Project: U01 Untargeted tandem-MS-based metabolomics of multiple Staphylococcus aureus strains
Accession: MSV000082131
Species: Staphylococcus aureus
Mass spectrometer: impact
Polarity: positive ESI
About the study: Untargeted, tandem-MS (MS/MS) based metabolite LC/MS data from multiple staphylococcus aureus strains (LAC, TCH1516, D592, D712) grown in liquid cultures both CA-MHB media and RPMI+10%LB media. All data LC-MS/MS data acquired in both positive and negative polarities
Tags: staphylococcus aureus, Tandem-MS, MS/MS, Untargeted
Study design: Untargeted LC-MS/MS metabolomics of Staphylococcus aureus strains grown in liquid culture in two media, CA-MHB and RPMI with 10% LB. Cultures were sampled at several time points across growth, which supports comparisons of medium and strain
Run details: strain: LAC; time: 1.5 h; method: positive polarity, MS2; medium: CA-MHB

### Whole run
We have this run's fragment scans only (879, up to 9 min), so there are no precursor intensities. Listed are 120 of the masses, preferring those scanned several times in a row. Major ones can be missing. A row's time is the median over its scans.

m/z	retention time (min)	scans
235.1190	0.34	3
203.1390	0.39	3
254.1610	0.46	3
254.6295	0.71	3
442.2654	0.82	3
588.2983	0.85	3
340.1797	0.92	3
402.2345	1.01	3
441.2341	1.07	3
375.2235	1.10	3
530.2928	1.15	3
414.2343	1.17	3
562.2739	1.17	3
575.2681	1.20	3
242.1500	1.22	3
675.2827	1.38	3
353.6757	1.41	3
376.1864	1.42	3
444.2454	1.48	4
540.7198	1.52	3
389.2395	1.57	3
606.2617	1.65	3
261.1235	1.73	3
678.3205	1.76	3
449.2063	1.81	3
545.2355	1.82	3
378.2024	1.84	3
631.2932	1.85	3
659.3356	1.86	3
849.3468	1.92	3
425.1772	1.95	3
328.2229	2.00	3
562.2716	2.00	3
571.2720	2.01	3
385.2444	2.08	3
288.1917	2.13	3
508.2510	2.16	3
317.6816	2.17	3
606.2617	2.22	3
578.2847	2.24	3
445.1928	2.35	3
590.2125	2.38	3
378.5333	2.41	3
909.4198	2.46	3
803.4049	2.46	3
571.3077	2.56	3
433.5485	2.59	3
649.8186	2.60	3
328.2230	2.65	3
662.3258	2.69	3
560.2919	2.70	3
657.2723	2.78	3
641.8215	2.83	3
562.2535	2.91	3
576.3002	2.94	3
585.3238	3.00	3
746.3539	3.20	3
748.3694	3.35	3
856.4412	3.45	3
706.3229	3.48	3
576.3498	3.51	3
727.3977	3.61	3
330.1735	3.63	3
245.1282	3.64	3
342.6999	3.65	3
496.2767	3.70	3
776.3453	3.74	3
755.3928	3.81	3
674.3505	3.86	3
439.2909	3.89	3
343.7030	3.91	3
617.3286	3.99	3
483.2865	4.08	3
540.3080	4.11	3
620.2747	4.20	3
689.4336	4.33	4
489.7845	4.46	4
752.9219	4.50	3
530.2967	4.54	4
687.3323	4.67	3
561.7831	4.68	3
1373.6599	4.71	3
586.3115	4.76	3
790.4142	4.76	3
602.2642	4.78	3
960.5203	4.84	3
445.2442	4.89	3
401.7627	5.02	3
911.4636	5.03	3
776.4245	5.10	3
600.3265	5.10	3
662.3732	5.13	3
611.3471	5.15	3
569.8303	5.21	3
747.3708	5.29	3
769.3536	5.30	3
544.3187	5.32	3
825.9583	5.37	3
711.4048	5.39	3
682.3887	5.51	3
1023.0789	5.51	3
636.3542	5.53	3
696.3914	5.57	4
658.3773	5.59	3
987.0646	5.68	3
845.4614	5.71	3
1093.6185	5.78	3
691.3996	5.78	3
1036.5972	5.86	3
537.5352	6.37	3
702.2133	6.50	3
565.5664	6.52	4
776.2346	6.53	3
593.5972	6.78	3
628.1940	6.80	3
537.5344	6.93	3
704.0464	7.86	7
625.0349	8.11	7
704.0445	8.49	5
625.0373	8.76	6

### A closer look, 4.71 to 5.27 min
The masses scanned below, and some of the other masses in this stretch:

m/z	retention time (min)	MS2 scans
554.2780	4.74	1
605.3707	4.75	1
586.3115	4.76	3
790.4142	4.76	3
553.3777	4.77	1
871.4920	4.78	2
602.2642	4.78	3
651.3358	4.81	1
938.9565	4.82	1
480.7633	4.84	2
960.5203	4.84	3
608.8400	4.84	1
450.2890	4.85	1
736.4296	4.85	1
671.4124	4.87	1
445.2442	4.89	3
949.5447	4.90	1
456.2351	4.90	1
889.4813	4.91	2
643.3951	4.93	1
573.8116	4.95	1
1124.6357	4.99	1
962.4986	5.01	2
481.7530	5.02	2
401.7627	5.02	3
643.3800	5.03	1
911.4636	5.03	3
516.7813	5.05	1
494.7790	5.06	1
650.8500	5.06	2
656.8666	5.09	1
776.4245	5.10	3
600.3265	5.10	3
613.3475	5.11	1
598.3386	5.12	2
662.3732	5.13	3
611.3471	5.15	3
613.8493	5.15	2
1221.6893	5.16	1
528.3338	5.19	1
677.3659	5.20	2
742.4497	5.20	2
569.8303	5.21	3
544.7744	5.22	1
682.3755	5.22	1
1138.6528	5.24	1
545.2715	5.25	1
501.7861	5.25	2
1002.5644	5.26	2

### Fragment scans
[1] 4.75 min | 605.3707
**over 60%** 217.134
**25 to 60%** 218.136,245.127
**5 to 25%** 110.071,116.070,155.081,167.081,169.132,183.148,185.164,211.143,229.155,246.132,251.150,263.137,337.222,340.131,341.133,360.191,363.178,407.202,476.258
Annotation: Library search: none. No confident formula. Fragments with one fitting formula: 116.070 C5H10NO2+.

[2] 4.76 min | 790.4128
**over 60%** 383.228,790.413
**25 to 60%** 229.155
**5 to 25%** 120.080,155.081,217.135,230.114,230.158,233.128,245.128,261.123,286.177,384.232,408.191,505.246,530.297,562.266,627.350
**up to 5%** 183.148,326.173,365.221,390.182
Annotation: [M+H]+ of C41H55N7O9; probably CCC(C)C(NC(=O)C1CCCN1C(=O)CNC(=O)C1CCCN1C(=O)C(Cc1ccccc1)NC(=O)C1CCCN1C(=O)C(N)Cc1ccc(O)cc1)C(=O)O or a near isomer.
Peak assignments: 790.413: C41H56N7O9+ (precursor); 562.266: C30H36N5O6+; 365.221: C23H29N2O2+; 261.123: C14H17N2O3+; 245.128: C14H17N2O2+; 233.128: C13H17N2O2+; 183.148: C10H19N2O+; 155.081: C7H11N2O2+; 120.080: C8H10N+

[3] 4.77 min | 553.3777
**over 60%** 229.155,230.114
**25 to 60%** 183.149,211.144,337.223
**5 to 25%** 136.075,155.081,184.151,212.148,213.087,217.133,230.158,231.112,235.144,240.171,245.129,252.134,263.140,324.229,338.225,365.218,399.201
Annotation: Ion C28H50N5O6+, likely [M+H]+ of C28H49N5O6; structure open. What was isolated is the M+1 isotope of that ion.

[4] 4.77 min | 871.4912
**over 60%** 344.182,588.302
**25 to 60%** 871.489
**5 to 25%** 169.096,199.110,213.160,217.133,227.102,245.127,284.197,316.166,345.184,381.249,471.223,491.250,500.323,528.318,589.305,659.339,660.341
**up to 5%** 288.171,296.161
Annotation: Ion C43H67N8O11+, likely [M+H]+ of C43H66N8O11; structure open.
Peak assignments: 871.489: C43H67N8O11+ (precursor); 245.127: C14H17N2O2+; 217.133: C13H17N2O+; 213.160: C11H21N2O2+; 169.096: C8H13N2O2+

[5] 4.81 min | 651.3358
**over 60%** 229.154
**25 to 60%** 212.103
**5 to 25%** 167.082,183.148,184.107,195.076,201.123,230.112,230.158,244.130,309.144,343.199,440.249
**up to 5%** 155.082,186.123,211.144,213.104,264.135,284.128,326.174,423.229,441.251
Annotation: Ion C30H47N6O10+, likely [M+H]+ of C30H46N6O10; structure open. This scan alone may not settle the call.
Peak assignments: 343.199: C20H27N2O3+; 230.112: C9H16N3O4+; 229.154: C11H21N2O3+; 212.103: C9H14N3O3+; 201.123: C9H17N2O3+; 195.076: C9H11N2O3+; 184.107: C8H14N3O2+; 183.148: C10H19N2O+; 167.082: C8H11N2O2+; 155.082: C7H11N2O2+

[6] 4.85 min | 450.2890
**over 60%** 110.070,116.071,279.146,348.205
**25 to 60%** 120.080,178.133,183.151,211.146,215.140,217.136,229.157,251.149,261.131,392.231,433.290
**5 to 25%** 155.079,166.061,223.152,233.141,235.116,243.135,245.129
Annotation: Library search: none. No confident formula. Fragments with one fitting formula: 120.080 C8H10N+, 116.071 C5H10NO2+. Often a marker: 120.080 (phenylalanine immonium); isomers are possible.

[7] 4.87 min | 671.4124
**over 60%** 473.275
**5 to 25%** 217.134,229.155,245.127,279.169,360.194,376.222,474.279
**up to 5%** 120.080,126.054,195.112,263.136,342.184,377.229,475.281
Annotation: Tentatively CC(C)CC(NC(=O)C(Cc1ccccc1)NC(=O)C1CCCN1C(=O)C1CCCN1C(=O)C(NC(=O)C(N)C(C)C)C(C)C)C(=O)O or a related isomer (C35H54N6O7, [M+H]+). Class: Polypeptides.
Peak assignments: 473.275: C25H37N4O5+; 360.194: C24H26NO2+; 279.169: C15H23N2O3+; 245.127: C14H17N2O2+; 229.155: C11H21N2O3+; 217.134: C13H17N2O+; 195.112: C10H15N2O2+; 126.054: C6H8NO2+; 120.080: C8H10N+

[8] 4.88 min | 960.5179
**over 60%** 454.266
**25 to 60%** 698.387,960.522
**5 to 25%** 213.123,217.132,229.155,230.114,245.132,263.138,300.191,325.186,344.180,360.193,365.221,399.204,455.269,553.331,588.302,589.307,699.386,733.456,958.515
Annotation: Ion C49H70N9O11+, likely [M+H]+ of C49H69N9O11; structure open.
Peak assignments: 263.138: C14H19N2O3+; 229.155: C11H21N2O3+; 217.132: C13H17N2O+; 213.123: C10H17N2O3+

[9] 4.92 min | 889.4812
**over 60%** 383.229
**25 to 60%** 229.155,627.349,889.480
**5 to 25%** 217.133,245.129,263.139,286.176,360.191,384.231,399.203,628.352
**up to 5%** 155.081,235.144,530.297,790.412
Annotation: Tentatively CCC(C)C(NC(=O)C1CCCN1C(=O)CNC(=O)C1CCCN1C(=O)C(Cc1ccccc1)NC(=O)C1CCCN1C(=O)C(Cc1ccc(O)cc1)NC(=O)C(N)C(C)C)C(=O)O or a related isomer (C46H64N8O10, [M+H]+). Class: Carboxylic acids and derivatives.
Chance of each structure for C46H64N8O10 [M+H]+: CCC(C)C(NC(=O)C1CCCN1C(=O)CNC(=O)C1CCCN1C(=O)C(Cc1ccccc1)NC(=O)C1CCCN1C(=O)C(Cc1ccc(O)cc1)NC(=O)C(N)C(C)C)C(=O)O 0.38; not listed 0.62
Peak assignments: 889.480: C46H65N8O10+ (precursor); 263.139: C14H19N2O3+; 229.155: C11H21N2O3+; 217.133: C13H17N2O+

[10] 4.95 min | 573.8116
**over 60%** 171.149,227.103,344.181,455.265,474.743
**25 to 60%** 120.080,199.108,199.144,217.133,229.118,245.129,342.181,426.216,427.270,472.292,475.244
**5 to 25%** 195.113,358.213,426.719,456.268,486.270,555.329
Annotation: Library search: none. No confident formula. Fragments with one fitting formula: 120.080 C8H10N+. Often a marker: 120.080 (phenylalanine immonium); isomers are possible.

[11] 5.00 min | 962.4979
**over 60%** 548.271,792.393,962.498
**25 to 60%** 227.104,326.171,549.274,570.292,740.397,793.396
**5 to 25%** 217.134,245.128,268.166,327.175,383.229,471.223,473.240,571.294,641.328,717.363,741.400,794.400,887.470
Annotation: Ion C48H68N9O12+, likely [M+H]+ of C48H67N9O12; structure open. Class: Carboxylic acids and derivatives.
Chance of each structure for C48H67N9O12 [M+H]+: CC(NC(=O)C(N)C(C)C)C(=O)N1CCCC1C(=O)NC(Cc1ccccc1)C(=O)N1CCCC1C(=O)NC(CCC(=O)O)C(=O)NC(C(=O)NC(Cc1ccccc1)C(=O)NCC(=O)O)C(C)C (in silico) 0.14; not listed 0.86
Peak assignments: 962.498: C48H68N9O12+ (precursor); 217.134: C13H17N2O+

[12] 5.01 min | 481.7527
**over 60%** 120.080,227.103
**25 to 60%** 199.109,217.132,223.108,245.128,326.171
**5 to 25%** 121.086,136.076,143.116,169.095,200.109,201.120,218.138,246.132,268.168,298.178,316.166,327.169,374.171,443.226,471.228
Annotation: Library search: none. No confident formula. Fragments with one fitting formula: 136.076 C8H10NO+, 120.080 C8H10N+. Often a marker: 120.080 (phenylalanine immonium); isomers are possible.

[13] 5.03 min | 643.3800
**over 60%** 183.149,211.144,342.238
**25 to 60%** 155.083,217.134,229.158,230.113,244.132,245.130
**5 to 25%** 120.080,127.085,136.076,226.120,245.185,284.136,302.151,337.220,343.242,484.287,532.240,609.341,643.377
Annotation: Ion C33H51N6O7+, likely [M+H]+ of C33H50N6O7; structure open. Class: Polypeptides.
Chance of each structure for C33H50N6O7 [M+H]+: CCC(C)C(NC(=O)C(NC(=O)C1CCCN1C(=O)C(Cc1ccccc1)NC(=O)C1CCCN1C(=O)CN)C(C)CC)C(=O)O 0.09; CCC(C)C(NC(=O)C1CCCN1C(=O)C(Cc1ccccc1)NC(=O)C1CCCN1C(=O)CN)C(=O)NC(CC(C)C)C(=O)O 0.03; not listed 0.88
Peak assignments: 643.377: C33H51N6O7+ (precursor); 609.341: C32H45N6O6+; 342.238: C17H32N3O4+; 245.185: C12H25N2O3+; 245.130: C19H17+; 244.132: C15H18NO2+; 230.113: C9H16N3O4+; 229.158: C16H21O+; 217.134: C13H17N2O+; 211.144: C11H19N2O2+; 183.149: C10H19N2O+; 136.076: C8H10NO+; 127.085: C6H11N2O+; 120.080: C8H10N+

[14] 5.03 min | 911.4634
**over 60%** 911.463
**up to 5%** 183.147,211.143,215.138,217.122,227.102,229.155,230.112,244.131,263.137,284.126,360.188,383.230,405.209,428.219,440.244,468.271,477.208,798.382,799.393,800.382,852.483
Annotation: Ion C46H64N8NaO10+, likely [M+Na]+ of C46H64N8O10; structure open. Class: Carboxylic acids and derivatives. Another ion of the same compound would help confirm this.
Peak assignments: 911.463: C46H64N8NaO10+ (precursor); 217.122: C14H17O2+

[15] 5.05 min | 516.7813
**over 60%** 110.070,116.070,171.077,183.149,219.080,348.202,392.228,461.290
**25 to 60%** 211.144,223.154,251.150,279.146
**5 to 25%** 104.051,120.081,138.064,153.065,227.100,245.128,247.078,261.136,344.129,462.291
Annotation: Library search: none. No confident formula. Fragments with one fitting formula: 120.081 C8H10N+, 116.070 C5H10NO2+. Often a marker: 120.081 (phenylalanine immonium); isomers are possible.

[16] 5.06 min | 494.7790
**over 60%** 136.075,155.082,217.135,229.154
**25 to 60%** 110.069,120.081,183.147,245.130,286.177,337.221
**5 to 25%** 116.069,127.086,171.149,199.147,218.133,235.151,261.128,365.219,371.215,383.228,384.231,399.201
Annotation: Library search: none. No confident formula. Fragments with one fitting formula: 120.081 C8H10N+, 116.069 C5H10NO2+. Often a marker: 120.081 (phenylalanine immonium); isomers are possible.

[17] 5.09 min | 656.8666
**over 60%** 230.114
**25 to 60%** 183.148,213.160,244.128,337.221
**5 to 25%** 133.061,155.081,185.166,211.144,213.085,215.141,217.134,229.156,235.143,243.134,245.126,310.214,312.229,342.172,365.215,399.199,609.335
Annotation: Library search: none. No confident formula.

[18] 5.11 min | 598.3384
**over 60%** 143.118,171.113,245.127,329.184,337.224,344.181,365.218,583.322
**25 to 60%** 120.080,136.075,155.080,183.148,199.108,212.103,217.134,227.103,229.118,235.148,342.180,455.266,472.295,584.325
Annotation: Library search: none. No confident formula.

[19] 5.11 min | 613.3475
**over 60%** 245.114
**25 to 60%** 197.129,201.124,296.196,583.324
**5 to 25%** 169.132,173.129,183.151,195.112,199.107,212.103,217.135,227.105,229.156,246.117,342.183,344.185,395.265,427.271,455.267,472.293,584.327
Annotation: Best ion formula, uncertain: C29H49N4O10+.
Peak assignments: 455.267: C18H39N4O9+; 344.185: C20H26NO4+; 342.183: C12H28N3O8+; 296.196: C15H26N3O3+; 245.114: C10H17N2O5+; 227.105: C15H15O2+; 199.107: C9H15N2O3+; 197.129: C10H17N2O2+; 195.112: C10H15N2O2+; 173.129: C8H17N2O2+; 169.132: C9H17N2O+

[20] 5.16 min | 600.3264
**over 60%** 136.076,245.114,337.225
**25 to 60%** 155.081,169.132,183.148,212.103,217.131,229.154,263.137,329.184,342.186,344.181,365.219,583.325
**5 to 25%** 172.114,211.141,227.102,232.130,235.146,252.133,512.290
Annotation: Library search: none. No confident formula. Fragments with one fitting formula: 136.076 C8H10NO+. Often a marker: 136.076 (tyrosine immonium); isomers are possible.

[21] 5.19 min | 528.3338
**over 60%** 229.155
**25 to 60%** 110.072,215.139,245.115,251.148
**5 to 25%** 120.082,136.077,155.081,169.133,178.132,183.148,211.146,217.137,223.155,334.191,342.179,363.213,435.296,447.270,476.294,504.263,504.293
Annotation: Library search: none. No confident formula.

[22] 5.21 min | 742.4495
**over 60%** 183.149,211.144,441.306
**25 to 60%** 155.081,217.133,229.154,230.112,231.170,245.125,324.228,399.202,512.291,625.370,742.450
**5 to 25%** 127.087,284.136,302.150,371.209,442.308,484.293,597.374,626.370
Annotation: Tentatively CCC(C)C(NC(=O)C(NC(=O)C1CCCN1C(=O)C(Cc1ccccc1)NC(=O)C1CCCN1C(=O)CN)C(C)CC)C(=O)NC(C(=O)O)C(C)C or a related isomer (C38H59N7O8, [M+H]+). Class: Polypeptides. This scan alone may not settle the call.
Chance of each structure for C38H59N7O8 [M+H]+: CCC(C)C(NC(=O)C(NC(=O)C1CCCN1C(=O)C(Cc1ccccc1)NC(=O)C1CCCN1C(=O)CN)C(C)CC)C(=O)NC(C(=O)O)C(C)C 0.38; CCC(C)C(NC(=O)C1CCCN1C(=O)C(Cc1ccccc1)NC(=O)C1CCCN1C(=O)CN)C(=O)NC(CC(C)C)C(=O)NC(C(=O)O)C(C)C 0.11; not listed 0.51
Peak assignments: 742.450: C38H60N7O8+ (precursor); 512.291: C25H42N3O8+; 484.293: C26H38N5O4+; 231.170: C11H23N2O3+; 229.154: C11H21N2O3+; 217.133: C13H17N2O+; 211.144: C11H19N2O2+; 183.149: C10H19N2O+; 155.081: C7H11N2O2+; 127.087: C6H11N2O+

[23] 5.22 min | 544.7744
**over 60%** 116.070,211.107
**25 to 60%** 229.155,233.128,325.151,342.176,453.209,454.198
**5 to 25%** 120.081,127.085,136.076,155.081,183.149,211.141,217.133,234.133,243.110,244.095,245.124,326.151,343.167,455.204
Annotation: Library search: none. No confident formula. Fragments with one fitting formula: 120.081 C8H10N+, 116.070 C5H10NO2+.

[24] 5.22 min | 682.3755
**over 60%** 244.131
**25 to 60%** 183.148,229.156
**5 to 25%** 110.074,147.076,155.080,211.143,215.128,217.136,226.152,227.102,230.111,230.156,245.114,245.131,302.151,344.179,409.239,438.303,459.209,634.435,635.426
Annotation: Best ion formula, uncertain: C31H52N7O10+.
Peak assignments: 245.131: C19H17+; 226.152: C6H20N5O4+; 211.143: C11H19N2O2+; 183.148: C10H19N2O+; 155.080: C7H11N2O2+; 147.076: C5H11N2O3+

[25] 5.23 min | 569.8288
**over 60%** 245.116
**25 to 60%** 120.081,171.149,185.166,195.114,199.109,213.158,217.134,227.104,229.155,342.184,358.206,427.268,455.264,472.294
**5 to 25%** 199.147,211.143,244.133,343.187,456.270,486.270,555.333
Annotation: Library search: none. No confident formula. Fragments with one fitting formula: 171.149 C9H19N2O+, 120.081 C8H10N+. Often a marker: 120.081 (phenylalanine immonium); isomers are possible.

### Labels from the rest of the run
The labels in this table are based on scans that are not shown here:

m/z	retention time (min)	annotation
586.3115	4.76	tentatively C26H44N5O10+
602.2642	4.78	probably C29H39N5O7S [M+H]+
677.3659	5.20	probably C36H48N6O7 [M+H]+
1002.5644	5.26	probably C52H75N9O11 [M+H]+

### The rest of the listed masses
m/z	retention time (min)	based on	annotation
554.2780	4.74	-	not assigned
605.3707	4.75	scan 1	not assigned
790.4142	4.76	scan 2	likely CCC(C)C(NC(=O)C1CCCN1C(=O)CNC(=O)C1CCCN1C(=O)C(Cc1ccccc1)NC(=O)C1CCCN1C(=O)C(N)Cc1ccc(O)cc1)C(=O)O or an isomer, C41H55N7O9 [M+H]+
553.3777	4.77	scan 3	perhaps an isotope peak of C28H50N5O6+
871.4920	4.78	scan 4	probably C43H66N8O11 [M+H]+
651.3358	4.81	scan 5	probably C30H46N6O10 [M+H]+
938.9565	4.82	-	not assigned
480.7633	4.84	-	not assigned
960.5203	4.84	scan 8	probably C49H69N9O11 [M+H]+
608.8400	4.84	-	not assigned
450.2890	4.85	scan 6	not assigned
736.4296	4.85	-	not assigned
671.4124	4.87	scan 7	tentatively CC(C)CC(NC(=O)C(Cc1ccccc1)NC(=O)C1CCCN1C(=O)C1CCCN1C(=O)C(NC(=O)C(N)C(C)C)C(C)C)C(=O)O or an isomer, C35H54N6O7 [M+H]+
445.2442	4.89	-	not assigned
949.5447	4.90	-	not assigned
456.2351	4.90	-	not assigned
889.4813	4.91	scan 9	tentatively CCC(C)C(NC(=O)C1CCCN1C(=O)CNC(=O)C1CCCN1C(=O)C(Cc1ccccc1)NC(=O)C1CCCN1C(=O)C(Cc1ccc(O)cc1)NC(=O)C(N)C(C)C)C(=O)O or an isomer, C46H64N8O10 [M+H]+
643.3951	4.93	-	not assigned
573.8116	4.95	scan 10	not assigned
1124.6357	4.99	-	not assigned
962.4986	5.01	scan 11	probably C48H67N9O12 [M+H]+
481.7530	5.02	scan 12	not assigned
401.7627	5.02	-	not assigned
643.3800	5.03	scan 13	probably C33H50N6O7 [M+H]+
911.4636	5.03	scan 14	probably C46H64N8O10 [M+Na]+
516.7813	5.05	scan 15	not assigned
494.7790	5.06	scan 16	not assigned
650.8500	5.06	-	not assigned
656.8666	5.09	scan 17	not assigned
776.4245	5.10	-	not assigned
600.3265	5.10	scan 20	not assigned
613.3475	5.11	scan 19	tentatively C29H49N4O10+
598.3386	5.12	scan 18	not assigned
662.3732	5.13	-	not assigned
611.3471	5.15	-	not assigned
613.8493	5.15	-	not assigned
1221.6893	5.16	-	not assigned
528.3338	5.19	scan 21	not assigned
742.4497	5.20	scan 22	tentatively CCC(C)C(NC(=O)C(NC(=O)C1CCCN1C(=O)C(Cc1ccccc1)NC(=O)C1CCCN1C(=O)CN)C(C)CC)C(=O)NC(C(=O)O)C(C)C or an isomer, C38H59N7O8 [M+H]+
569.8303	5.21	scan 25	not assigned
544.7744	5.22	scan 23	not assigned
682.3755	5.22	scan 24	tentatively C31H52N7O10+
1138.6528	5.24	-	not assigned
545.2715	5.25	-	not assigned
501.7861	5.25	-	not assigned